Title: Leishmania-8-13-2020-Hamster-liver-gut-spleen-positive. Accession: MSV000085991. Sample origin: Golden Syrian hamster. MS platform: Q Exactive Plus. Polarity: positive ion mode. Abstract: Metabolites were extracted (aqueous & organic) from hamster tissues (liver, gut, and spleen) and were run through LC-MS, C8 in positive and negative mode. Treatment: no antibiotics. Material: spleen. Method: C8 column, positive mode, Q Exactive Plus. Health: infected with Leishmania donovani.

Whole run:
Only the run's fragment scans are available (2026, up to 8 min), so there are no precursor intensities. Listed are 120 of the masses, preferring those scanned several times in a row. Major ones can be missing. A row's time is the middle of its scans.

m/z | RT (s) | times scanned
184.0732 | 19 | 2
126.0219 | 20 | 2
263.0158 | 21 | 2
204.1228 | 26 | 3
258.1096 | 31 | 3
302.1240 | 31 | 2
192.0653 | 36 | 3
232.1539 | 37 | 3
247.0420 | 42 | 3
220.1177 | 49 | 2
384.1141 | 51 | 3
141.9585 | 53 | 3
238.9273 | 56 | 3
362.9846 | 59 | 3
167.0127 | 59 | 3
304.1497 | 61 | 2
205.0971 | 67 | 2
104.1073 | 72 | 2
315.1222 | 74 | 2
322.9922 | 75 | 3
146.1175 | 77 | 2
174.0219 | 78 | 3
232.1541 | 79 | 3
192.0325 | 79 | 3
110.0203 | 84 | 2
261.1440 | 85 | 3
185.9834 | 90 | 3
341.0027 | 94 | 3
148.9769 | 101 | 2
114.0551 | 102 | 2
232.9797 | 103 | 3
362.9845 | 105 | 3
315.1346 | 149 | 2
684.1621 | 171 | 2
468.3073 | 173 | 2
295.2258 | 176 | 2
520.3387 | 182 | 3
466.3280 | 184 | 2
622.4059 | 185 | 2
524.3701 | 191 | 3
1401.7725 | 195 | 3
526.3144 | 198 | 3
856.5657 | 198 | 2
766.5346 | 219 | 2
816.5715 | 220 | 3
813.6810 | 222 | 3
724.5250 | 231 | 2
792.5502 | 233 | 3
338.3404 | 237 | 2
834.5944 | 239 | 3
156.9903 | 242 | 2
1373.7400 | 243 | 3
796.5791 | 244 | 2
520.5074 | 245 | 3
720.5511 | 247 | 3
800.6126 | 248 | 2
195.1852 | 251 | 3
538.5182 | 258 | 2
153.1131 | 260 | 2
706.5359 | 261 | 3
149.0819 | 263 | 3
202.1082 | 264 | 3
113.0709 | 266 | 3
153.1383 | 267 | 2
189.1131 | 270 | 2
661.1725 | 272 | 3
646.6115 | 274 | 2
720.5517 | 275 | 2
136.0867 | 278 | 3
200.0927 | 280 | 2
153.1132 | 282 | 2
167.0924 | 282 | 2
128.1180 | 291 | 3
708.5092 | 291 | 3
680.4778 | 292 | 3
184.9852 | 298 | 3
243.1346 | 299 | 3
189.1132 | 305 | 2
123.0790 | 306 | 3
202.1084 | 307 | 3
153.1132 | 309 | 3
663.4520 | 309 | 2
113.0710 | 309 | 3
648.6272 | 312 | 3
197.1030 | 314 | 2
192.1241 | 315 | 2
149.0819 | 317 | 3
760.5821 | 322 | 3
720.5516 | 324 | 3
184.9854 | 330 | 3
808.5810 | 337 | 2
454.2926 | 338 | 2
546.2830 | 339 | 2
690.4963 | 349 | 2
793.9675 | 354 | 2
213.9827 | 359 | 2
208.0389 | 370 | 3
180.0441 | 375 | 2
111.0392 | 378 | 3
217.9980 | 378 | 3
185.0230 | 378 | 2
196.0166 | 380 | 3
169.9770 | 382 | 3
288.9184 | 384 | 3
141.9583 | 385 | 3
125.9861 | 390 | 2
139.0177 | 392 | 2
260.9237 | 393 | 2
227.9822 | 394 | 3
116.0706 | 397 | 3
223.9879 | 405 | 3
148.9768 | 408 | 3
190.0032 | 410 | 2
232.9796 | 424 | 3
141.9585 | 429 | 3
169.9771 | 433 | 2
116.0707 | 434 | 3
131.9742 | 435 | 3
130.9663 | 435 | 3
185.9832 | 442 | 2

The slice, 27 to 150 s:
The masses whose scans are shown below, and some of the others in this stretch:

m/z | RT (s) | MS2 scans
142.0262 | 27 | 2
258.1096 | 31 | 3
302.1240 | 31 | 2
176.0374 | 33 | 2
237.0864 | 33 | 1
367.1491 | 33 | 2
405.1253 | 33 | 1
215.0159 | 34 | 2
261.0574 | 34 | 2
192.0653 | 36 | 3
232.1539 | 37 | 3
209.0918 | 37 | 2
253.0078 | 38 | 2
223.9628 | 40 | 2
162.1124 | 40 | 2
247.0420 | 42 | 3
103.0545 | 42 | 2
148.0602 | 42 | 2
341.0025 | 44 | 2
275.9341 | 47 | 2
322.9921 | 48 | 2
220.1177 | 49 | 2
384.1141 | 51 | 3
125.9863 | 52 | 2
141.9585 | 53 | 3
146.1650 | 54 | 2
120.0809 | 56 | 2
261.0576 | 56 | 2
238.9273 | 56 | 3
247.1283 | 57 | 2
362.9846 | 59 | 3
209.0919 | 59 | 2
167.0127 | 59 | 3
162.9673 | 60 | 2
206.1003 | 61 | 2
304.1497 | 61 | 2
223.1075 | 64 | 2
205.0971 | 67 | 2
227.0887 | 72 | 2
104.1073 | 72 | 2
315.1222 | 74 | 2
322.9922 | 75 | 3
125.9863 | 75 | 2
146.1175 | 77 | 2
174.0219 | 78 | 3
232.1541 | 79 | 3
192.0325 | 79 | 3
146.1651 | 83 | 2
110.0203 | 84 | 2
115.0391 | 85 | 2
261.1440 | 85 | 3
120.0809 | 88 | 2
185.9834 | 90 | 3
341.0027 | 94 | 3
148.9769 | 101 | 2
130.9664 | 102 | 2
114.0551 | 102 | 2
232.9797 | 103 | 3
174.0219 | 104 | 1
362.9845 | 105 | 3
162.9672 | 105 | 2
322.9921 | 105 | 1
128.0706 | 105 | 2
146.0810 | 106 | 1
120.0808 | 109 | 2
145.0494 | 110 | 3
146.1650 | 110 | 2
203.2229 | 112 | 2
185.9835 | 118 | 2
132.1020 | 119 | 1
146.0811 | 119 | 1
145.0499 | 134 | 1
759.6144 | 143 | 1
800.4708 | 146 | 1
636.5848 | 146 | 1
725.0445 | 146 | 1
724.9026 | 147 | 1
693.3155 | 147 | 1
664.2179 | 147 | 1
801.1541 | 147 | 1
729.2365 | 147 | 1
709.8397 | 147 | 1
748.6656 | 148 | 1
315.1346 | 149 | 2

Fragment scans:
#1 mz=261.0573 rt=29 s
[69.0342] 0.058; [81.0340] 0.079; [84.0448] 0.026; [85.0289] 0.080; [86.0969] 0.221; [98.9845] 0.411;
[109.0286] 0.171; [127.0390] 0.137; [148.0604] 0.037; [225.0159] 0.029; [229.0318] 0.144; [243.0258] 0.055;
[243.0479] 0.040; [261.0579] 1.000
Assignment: Precursor loses CH4O to 229.0318. Fragments with one fitting formula: 85.0289 C4H5O2+, 81.0340 C5H5O+, 69.0342 C4H5O+. No formula scored well. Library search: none.

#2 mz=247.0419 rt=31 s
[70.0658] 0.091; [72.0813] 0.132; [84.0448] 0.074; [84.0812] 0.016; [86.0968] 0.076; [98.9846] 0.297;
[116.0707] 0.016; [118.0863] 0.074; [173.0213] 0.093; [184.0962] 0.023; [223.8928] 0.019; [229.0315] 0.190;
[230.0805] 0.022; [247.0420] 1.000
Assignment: Precursor loses H2O to 229.0315. No formula scored well. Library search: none.

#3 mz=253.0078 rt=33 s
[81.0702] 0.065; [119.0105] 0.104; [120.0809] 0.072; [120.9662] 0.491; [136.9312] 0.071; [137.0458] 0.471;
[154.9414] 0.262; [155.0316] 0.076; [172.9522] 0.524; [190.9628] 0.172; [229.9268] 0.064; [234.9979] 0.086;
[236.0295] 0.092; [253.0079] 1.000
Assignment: Precursor loses H2O to 234.9979, H3PO4 to 155.0316, C5H8O4 to 120.9662. No formula scored well. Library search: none.

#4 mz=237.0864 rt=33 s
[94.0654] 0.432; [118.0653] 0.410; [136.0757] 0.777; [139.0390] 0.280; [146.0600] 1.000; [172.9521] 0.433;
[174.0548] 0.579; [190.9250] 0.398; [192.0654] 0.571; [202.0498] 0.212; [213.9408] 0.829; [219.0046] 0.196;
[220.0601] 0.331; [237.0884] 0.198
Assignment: Precursor loses NH3 to 220.0601, H2O + NH3 to 202.0498, CH3NO to 192.0654. Likely Formylkynurenine, NC(CC(=O)c1ccccc1NC=O)C(=O)O (C11H12N2O4, [M+H]+). Likely class: Organooxygen compounds.
Possible structures for C11H12N2O4 [M+H]+ (probability): Formylkynurenine, NC(CC(=O)c1ccccc1NC=O)C(=O)O (84%); 4-(2-aminophenyl)-2-formamido-4-oxobutanoic acid, Nc1ccccc1C(=O)CC(NC=O)C(=O)O (9%); something else (7%)

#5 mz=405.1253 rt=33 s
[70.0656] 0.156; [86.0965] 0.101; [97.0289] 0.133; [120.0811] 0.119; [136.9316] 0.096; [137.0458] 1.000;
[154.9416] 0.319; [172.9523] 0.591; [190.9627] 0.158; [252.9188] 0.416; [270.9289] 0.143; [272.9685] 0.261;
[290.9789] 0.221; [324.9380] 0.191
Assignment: Fragments with one fitting formula: 120.0811 C8H10N+, 97.0289 C5H5O2+, 86.0965 C5H12N+, 70.0656 C4H8N+. Commonly read as 70.0656 (proline immonium), though other structures fit. No formula scored well. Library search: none.

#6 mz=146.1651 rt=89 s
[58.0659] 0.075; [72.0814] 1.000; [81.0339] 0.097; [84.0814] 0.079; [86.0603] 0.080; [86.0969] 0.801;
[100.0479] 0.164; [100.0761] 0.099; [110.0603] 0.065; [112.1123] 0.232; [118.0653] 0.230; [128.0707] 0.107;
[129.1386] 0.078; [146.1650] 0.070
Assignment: Likely spermidine, NCCCCNCCCN (C7H19N3, [M+H]+). Likely class: Organonitrogen compounds.
Possible structures for C7H19N3 [M+H]+ (probability): spermidine, NCCCCNCCCN (90%); something else (10%)

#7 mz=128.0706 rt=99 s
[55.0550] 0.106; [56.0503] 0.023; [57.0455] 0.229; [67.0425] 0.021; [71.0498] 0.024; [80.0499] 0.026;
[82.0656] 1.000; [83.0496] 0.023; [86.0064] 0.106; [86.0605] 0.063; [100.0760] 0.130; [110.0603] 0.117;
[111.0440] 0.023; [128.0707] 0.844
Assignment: The ion is C6H10NO2+.

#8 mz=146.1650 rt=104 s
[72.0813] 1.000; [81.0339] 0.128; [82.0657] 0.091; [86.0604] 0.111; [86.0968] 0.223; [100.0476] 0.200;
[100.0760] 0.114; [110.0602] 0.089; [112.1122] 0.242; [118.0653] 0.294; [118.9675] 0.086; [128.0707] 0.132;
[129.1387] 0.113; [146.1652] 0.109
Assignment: Best structure, with high confidence: spermidine, NCCCCNCCCN (C7H19N3, [M+H]+). Likely class: Organonitrogen compounds.
Possible structures for C7H19N3 [M+H]+ (probability): spermidine, NCCCCNCCCN (93%); something else (7%)

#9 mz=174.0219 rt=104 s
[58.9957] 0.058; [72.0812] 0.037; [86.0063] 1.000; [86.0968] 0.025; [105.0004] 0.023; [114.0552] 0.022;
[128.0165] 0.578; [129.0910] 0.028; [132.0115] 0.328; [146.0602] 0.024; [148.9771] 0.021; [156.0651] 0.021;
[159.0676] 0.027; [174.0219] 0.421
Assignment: C6H8NO3S+; most likely C6H7NO3S as [M+H]+. No structure assigned.
Possible structures for C6H7NO3S [M+H]+ (probability): CC(=O)C1=NC(C(=O)O)CS1 (in silico) (21%); 7-oxo-4-thia-1-azabicyclo[3.2.0]heptane-2-carboxylic acid, O=C(O)C1CSC2CC(=O)N21 (7%); something else (72%)

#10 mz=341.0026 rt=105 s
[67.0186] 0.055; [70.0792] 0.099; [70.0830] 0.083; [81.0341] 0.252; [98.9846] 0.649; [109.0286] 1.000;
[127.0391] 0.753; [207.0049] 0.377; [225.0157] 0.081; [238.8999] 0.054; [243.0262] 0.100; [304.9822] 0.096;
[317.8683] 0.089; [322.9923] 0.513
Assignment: C6H15O12P2+; most likely C6H14O12P2 as [M+H]+. No structure assigned. Likely class: Organooxygen compounds.
Possible structures for C6H14O12P2 [M+H]+ (probability): 1,6-di-O-phosphono-fructose, O=C(COP(=O)(O)O)C(O)C(O)C(O)COP(=O)(O)O (16%); Fosfructose, O=P(O)(O)OCC1OC(O)(COP(=O)(O)O)C(O)C1O (14%); 1D-Myo-inositol 1,3-bisphosphate, O=P(O)(O)OC1C(O)C(O)C(O)C(OP(=O)(O)O)C1O (9%); Glucose-1,6-diphosphate, O=P(O)(O)OCC1OC(OP(=O)(O)O)C(O)C(O)C1O (7%); O=P(O)(O)OCC1OC(O)C(OP(=O)(O)O)C(O)C1O (in silico) (4%); something else (50%)

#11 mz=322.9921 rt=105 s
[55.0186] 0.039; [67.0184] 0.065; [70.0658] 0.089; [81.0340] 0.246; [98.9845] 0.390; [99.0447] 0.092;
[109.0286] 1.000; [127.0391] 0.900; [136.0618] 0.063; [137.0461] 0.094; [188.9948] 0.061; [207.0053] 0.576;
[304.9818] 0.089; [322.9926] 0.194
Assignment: Level 3: related to the [M+H]+ ion of Inositol 3,4-bisphosphate, O=P(O)(O)OC1C(O)C(O)C(O)C(O)C1OP(=O)(O)O, with -H2O (-18.0106 Da). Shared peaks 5, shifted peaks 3. That gives C6H13O11P2+. Reads as water lost: an anhydro form, or an in-source dehydration ion of the same compound. The link is tentative.

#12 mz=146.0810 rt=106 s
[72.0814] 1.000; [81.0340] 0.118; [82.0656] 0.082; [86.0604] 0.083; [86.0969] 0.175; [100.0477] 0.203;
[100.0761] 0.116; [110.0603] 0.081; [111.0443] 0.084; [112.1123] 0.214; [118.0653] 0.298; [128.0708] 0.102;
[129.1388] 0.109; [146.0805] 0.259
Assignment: Tentative composition C6H12NO3+.

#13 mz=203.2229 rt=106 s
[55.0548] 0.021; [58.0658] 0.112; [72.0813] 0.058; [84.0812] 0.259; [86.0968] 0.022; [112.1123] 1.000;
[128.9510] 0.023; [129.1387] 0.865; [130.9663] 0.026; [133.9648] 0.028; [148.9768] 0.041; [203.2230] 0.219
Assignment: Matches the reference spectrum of Spermine. Formula C10H26N4, ion [M+H]+, structure NCCCNCCCCNCCCN. (Organic nitrogen compounds / Organonitrogen compounds)

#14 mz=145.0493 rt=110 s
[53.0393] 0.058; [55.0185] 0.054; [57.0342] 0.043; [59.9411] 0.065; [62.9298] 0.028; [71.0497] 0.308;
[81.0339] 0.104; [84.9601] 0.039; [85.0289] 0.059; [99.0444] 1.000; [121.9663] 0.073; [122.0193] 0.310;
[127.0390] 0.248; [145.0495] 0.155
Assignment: The ion is C6H9O4+.

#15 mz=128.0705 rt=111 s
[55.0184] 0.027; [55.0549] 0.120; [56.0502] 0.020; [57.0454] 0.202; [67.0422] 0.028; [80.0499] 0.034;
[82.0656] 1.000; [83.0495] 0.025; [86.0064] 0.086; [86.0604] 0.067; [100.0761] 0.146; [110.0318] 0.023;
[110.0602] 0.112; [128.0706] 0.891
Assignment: The ion is C6H10NO2+.

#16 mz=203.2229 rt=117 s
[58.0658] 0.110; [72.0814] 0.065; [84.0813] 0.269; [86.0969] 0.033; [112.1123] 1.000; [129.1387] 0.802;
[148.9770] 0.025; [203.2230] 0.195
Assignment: Level 2: Spermine | C10H26N4 | [M+H]+ | NCCCNCCCCNCCCN. (Organic nitrogen compounds > Organonitrogen compounds)

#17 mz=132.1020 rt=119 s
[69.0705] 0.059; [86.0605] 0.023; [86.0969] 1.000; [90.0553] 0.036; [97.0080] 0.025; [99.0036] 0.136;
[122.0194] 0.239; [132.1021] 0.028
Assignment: C6H14NO2+; most likely C6H13NO2 as [M+H]+. No structure assigned. Likely class: Carboxylic acids and derivatives.
Possible structures for C6H13NO2 [M+H]+ (probability): Leucine, CC(C)CC(N)C(=O)O (15%); Isoleucine, CCC(C)C(N)C(=O)O (13%); Norleucine, CCCCC(N)C(=O)O (3%); something else (69%)

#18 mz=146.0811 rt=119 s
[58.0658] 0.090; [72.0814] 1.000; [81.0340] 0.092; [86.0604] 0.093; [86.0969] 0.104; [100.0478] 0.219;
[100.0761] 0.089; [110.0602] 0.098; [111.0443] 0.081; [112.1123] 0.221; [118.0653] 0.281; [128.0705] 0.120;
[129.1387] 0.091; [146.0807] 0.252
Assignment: Tentative composition C6H12NO3+.

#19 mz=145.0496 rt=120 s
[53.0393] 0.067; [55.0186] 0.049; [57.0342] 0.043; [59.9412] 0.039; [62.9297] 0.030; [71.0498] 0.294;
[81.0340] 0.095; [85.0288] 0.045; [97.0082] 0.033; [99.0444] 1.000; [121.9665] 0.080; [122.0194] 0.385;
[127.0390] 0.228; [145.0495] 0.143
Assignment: The ion is C6H9O4+.

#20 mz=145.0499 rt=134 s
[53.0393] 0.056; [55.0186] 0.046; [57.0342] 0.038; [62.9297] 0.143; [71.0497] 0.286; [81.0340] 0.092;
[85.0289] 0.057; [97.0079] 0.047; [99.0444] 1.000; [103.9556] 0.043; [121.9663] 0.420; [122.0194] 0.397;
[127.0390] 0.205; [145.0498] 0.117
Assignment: The ion is C6H9O4+.

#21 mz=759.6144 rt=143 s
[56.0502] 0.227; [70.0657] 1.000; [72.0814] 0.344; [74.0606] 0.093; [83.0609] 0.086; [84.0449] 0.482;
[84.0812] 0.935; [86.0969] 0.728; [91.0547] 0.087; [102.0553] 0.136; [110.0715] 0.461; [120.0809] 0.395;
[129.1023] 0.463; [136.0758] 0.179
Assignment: Fragments with one fitting formula: 110.0715 C5H8N3+, 86.0969 C5H12N+, 84.0812 C5H10N+, 84.0449 C4H6NO+, 70.0657 C4H8N+. Commonly read as 110.0715 (histidine immonium), 86.0969 (leucine or isoleucine immonium), 84.0812 (lysine or pipecolate immonium), though other structures fit. No formula scored well. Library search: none.

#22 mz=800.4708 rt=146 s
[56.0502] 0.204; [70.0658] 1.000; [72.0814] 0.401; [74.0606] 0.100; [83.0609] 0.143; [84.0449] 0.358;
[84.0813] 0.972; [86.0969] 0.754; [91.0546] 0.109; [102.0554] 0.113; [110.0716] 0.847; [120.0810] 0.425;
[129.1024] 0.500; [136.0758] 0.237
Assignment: Fragments with one fitting formula: 120.0810 C8H10N+, 110.0716 C5H8N3+, 86.0969 C5H12N+, 84.0813 C5H10N+, 70.0658 C4H8N+. Commonly read as 120.0810 (phenylalanine immonium), 110.0716 (histidine immonium), 86.0969 (leucine or isoleucine immonium), though other structures fit. No formula scored well. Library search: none.

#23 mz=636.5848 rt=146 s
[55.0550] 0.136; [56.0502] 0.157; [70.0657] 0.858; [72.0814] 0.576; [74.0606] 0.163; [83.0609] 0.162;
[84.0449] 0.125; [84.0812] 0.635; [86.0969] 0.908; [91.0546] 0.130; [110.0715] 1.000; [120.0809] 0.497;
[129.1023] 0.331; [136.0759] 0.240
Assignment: Fragments with one fitting formula: 110.0715 C5H8N3+, 86.0969 C5H12N+, 84.0812 C5H10N+, 72.0814 C4H10N+, 70.0657 C4H8N+. Commonly read as 110.0715 (histidine immonium), 86.0969 (leucine or isoleucine immonium), 84.0812 (lysine or pipecolate immonium), though other structures fit. No formula scored well. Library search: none.

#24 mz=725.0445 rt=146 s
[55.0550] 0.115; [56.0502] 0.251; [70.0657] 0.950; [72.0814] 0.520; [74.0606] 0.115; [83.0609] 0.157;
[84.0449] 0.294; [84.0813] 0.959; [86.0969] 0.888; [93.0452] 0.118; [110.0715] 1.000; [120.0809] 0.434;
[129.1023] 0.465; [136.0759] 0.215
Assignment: Fragments with one fitting formula: 110.0715 C5H8N3+, 86.0969 C5H12N+, 84.0813 C5H10N+, 72.0814 C4H10N+, 70.0657 C4H8N+. Commonly read as 110.0715 (histidine immonium), 86.0969 (leucine or isoleucine immonium), 84.0813 (lysine or pipecolate immonium), though other structures fit. No formula scored well. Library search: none.

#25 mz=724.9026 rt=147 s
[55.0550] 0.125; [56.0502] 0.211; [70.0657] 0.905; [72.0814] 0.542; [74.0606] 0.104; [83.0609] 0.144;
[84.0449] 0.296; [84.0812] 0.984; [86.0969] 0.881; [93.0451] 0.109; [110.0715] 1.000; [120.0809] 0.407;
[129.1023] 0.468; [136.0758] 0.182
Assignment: Fragments with one fitting formula: 110.0715 C5H8N3+, 86.0969 C5H12N+, 84.0812 C5H10N+, 72.0814 C4H10N+, 70.0657 C4H8N+. Commonly read as 110.0715 (histidine immonium), 86.0969 (leucine or isoleucine immonium), 84.0812 (lysine or pipecolate immonium), though other structures fit. No formula scored well. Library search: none.

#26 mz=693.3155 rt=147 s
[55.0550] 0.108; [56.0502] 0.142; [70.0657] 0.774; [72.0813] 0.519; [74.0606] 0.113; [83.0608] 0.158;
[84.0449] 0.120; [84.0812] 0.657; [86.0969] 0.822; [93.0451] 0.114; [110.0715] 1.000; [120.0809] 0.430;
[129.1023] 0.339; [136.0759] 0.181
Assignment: Fragments with one fitting formula: 110.0715 C5H8N3+, 86.0969 C5H12N+, 84.0812 C5H10N+, 72.0813 C4H10N+, 70.0657 C4H8N+. Commonly read as 110.0715 (histidine immonium), 86.0969 (leucine or isoleucine immonium), 84.0812 (lysine or pipecolate immonium), though other structures fit. No formula scored well. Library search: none.

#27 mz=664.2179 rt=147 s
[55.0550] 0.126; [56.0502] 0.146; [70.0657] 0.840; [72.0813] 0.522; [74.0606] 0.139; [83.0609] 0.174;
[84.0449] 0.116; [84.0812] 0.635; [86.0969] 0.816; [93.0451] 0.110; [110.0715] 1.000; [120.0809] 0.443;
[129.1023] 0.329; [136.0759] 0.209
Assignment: Fragments with one fitting formula: 110.0715 C5H8N3+, 86.0969 C5H12N+, 84.0812 C5H10N+, 72.0813 C4H10N+, 70.0657 C4H8N+. Commonly read as 110.0715 (histidine immonium), 86.0969 (leucine or isoleucine immonium), 84.0812 (lysine or pipecolate immonium), though other structures fit. Tentative formulas, best first: C26H38N3O17+ 0.15. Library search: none.

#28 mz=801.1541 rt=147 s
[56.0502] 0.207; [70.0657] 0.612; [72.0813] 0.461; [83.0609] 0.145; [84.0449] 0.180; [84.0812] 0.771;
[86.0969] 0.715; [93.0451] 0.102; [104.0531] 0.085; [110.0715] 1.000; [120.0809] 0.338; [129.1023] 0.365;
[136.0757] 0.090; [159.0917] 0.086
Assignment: Fragments with one fitting formula: 110.0715 C5H8N3+, 86.0969 C5H12N+, 84.0812 C5H10N+, 72.0813 C4H10N+, 70.0657 C4H8N+. Commonly read as 110.0715 (histidine immonium), 86.0969 (leucine or isoleucine immonium), 84.0812 (lysine or pipecolate immonium), though other structures fit. No formula scored well. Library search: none.

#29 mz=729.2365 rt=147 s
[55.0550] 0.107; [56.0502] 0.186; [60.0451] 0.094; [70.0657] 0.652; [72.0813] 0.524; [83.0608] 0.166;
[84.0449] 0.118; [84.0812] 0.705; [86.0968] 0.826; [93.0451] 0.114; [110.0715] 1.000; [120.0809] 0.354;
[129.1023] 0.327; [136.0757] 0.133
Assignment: Fragments with one fitting formula: 110.0715 C5H8N3+, 86.0968 C5H12N+, 84.0812 C5H10N+, 72.0813 C4H10N+, 70.0657 C4H8N+. Commonly read as 110.0715 (histidine immonium), 86.0968 (leucine or isoleucine immonium), 84.0812 (lysine or pipecolate immonium), though other structures fit. No formula scored well. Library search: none.

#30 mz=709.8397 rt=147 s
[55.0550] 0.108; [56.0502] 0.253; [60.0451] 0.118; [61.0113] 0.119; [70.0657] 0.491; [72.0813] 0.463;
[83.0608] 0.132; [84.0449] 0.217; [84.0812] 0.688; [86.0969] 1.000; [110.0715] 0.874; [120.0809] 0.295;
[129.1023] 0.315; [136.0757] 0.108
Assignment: Fragments with one fitting formula: 110.0715 C5H8N3+, 86.0969 C5H12N+, 84.0812 C5H10N+, 72.0813 C4H10N+, 70.0657 C4H8N+. Commonly read as 110.0715 (histidine immonium), 86.0969 (leucine or isoleucine immonium), 84.0812 (lysine or pipecolate immonium), though other structures fit. No formula scored well. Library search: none.

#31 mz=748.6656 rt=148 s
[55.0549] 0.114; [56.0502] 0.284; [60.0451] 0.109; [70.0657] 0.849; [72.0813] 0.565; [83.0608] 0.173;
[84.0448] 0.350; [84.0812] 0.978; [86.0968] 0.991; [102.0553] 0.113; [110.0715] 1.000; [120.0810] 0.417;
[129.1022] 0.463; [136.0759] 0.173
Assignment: Fragments with one fitting formula: 110.0715 C5H8N3+, 86.0968 C5H12N+, 84.0812 C5H10N+, 72.0813 C4H10N+, 70.0657 C4H8N+. Commonly read as 110.0715 (histidine immonium), 86.0968 (leucine or isoleucine immonium), 84.0812 (lysine or pipecolate immonium), though other structures fit. No formula scored well. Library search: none.

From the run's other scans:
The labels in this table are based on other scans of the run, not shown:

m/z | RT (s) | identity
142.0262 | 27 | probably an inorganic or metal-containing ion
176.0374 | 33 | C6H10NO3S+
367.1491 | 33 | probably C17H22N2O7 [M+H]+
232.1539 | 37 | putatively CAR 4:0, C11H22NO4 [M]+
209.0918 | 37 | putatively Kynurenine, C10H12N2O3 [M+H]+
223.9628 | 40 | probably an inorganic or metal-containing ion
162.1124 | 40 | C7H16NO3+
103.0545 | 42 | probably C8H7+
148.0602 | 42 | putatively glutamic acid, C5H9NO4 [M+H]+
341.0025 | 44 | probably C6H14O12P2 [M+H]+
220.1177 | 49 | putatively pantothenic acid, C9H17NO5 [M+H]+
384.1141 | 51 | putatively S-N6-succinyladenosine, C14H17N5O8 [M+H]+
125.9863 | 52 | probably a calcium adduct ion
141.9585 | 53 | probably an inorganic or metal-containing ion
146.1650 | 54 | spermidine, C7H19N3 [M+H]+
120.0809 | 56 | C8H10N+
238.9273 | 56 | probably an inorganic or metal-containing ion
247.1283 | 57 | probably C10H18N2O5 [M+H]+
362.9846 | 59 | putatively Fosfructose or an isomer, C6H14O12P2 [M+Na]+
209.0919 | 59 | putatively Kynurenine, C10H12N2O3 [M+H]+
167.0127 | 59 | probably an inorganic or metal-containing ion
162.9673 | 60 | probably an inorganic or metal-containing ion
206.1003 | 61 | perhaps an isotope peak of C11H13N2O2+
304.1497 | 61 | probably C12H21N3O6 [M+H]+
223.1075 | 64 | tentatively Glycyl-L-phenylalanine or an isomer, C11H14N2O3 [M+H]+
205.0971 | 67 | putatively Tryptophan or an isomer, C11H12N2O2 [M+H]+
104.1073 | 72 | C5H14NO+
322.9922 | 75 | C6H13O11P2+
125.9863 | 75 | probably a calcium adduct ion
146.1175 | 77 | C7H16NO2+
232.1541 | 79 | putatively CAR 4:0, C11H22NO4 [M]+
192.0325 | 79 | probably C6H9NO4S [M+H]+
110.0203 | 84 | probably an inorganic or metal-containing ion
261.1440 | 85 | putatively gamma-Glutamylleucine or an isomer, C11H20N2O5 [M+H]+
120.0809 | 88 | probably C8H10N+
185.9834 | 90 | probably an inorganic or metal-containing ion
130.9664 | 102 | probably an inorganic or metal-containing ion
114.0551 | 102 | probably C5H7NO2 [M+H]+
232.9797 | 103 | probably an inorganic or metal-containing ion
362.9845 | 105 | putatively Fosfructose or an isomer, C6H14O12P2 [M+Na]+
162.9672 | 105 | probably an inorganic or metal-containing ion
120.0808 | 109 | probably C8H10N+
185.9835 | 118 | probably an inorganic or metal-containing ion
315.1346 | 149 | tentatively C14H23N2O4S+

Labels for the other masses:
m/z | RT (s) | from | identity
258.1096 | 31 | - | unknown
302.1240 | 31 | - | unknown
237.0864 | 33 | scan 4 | likely Formylkynurenine, C11H12N2O4 [M+H]+
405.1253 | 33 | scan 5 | unknown
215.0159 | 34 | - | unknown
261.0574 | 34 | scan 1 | unknown
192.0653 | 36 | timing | probably [M+H-NH3]+ of the molecule that gives 209.0918 (putatively Kynurenine)
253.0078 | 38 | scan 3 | unknown
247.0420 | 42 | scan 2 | unknown
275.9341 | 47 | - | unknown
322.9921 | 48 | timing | probably [M+H-H2O]+ of the molecule that gives 341.0025 (C6H14O12P2)
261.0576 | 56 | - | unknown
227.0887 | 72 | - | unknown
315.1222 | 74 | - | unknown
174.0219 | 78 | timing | probably [M+H-H2O]+ of the molecule that gives 192.0325 (C6H9NO4S)
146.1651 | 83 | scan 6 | likely spermidine, C7H19N3 [M+H]+
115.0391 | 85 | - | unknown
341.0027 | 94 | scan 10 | probably C6H14O12P2 [M+H]+
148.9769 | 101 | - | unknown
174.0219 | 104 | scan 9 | probably C6H7NO3S [M+H]+
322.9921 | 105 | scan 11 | C6H13O11P2+
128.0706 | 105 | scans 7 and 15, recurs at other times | C6H10NO2+ (perhaps background, or a peak's tail)
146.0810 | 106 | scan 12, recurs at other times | tentatively C6H12NO3+ (perhaps background, or a peak's tail)
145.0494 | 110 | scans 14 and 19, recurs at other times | C6H9O4+ (perhaps background, or a peak's tail)
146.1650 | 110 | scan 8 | spermidine, C7H19N3 [M+H]+
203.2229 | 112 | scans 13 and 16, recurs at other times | putatively Spermine, C10H26N4 [M+H]+ (perhaps background, or a peak's tail)
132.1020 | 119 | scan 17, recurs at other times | probably C6H13NO2 [M+H]+ (perhaps background, or a peak's tail)
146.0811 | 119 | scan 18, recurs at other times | tentatively C6H12NO3+ (perhaps background, or a peak's tail)
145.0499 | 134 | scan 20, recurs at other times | C6H9O4+ (perhaps background, or a peak's tail)
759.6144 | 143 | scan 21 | unknown
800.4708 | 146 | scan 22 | unknown
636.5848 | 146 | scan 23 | unknown
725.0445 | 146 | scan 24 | unknown
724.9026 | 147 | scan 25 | unknown
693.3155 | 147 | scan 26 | unknown
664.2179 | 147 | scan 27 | unknown
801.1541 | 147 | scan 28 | unknown
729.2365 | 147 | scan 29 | unknown
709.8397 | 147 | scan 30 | unknown
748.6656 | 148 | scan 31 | unknown

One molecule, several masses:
- At 37 s, 2 masses probably come from one molecule, putatively Kynurenine (C10H12N2O3): 209.0918 [M+H]+ and 192.0653 [M+H-NH3]+.
- At 44 s, 2 masses probably come from one molecule, C6H14O12P2: 341.0025 [M+H]+ and 322.9921 [M+H-H2O]+.
- At 79 s, 2 masses probably come from one molecule, C6H9NO4S: 192.0325 [M+H]+ and 174.0219 [M+H-H2O]+.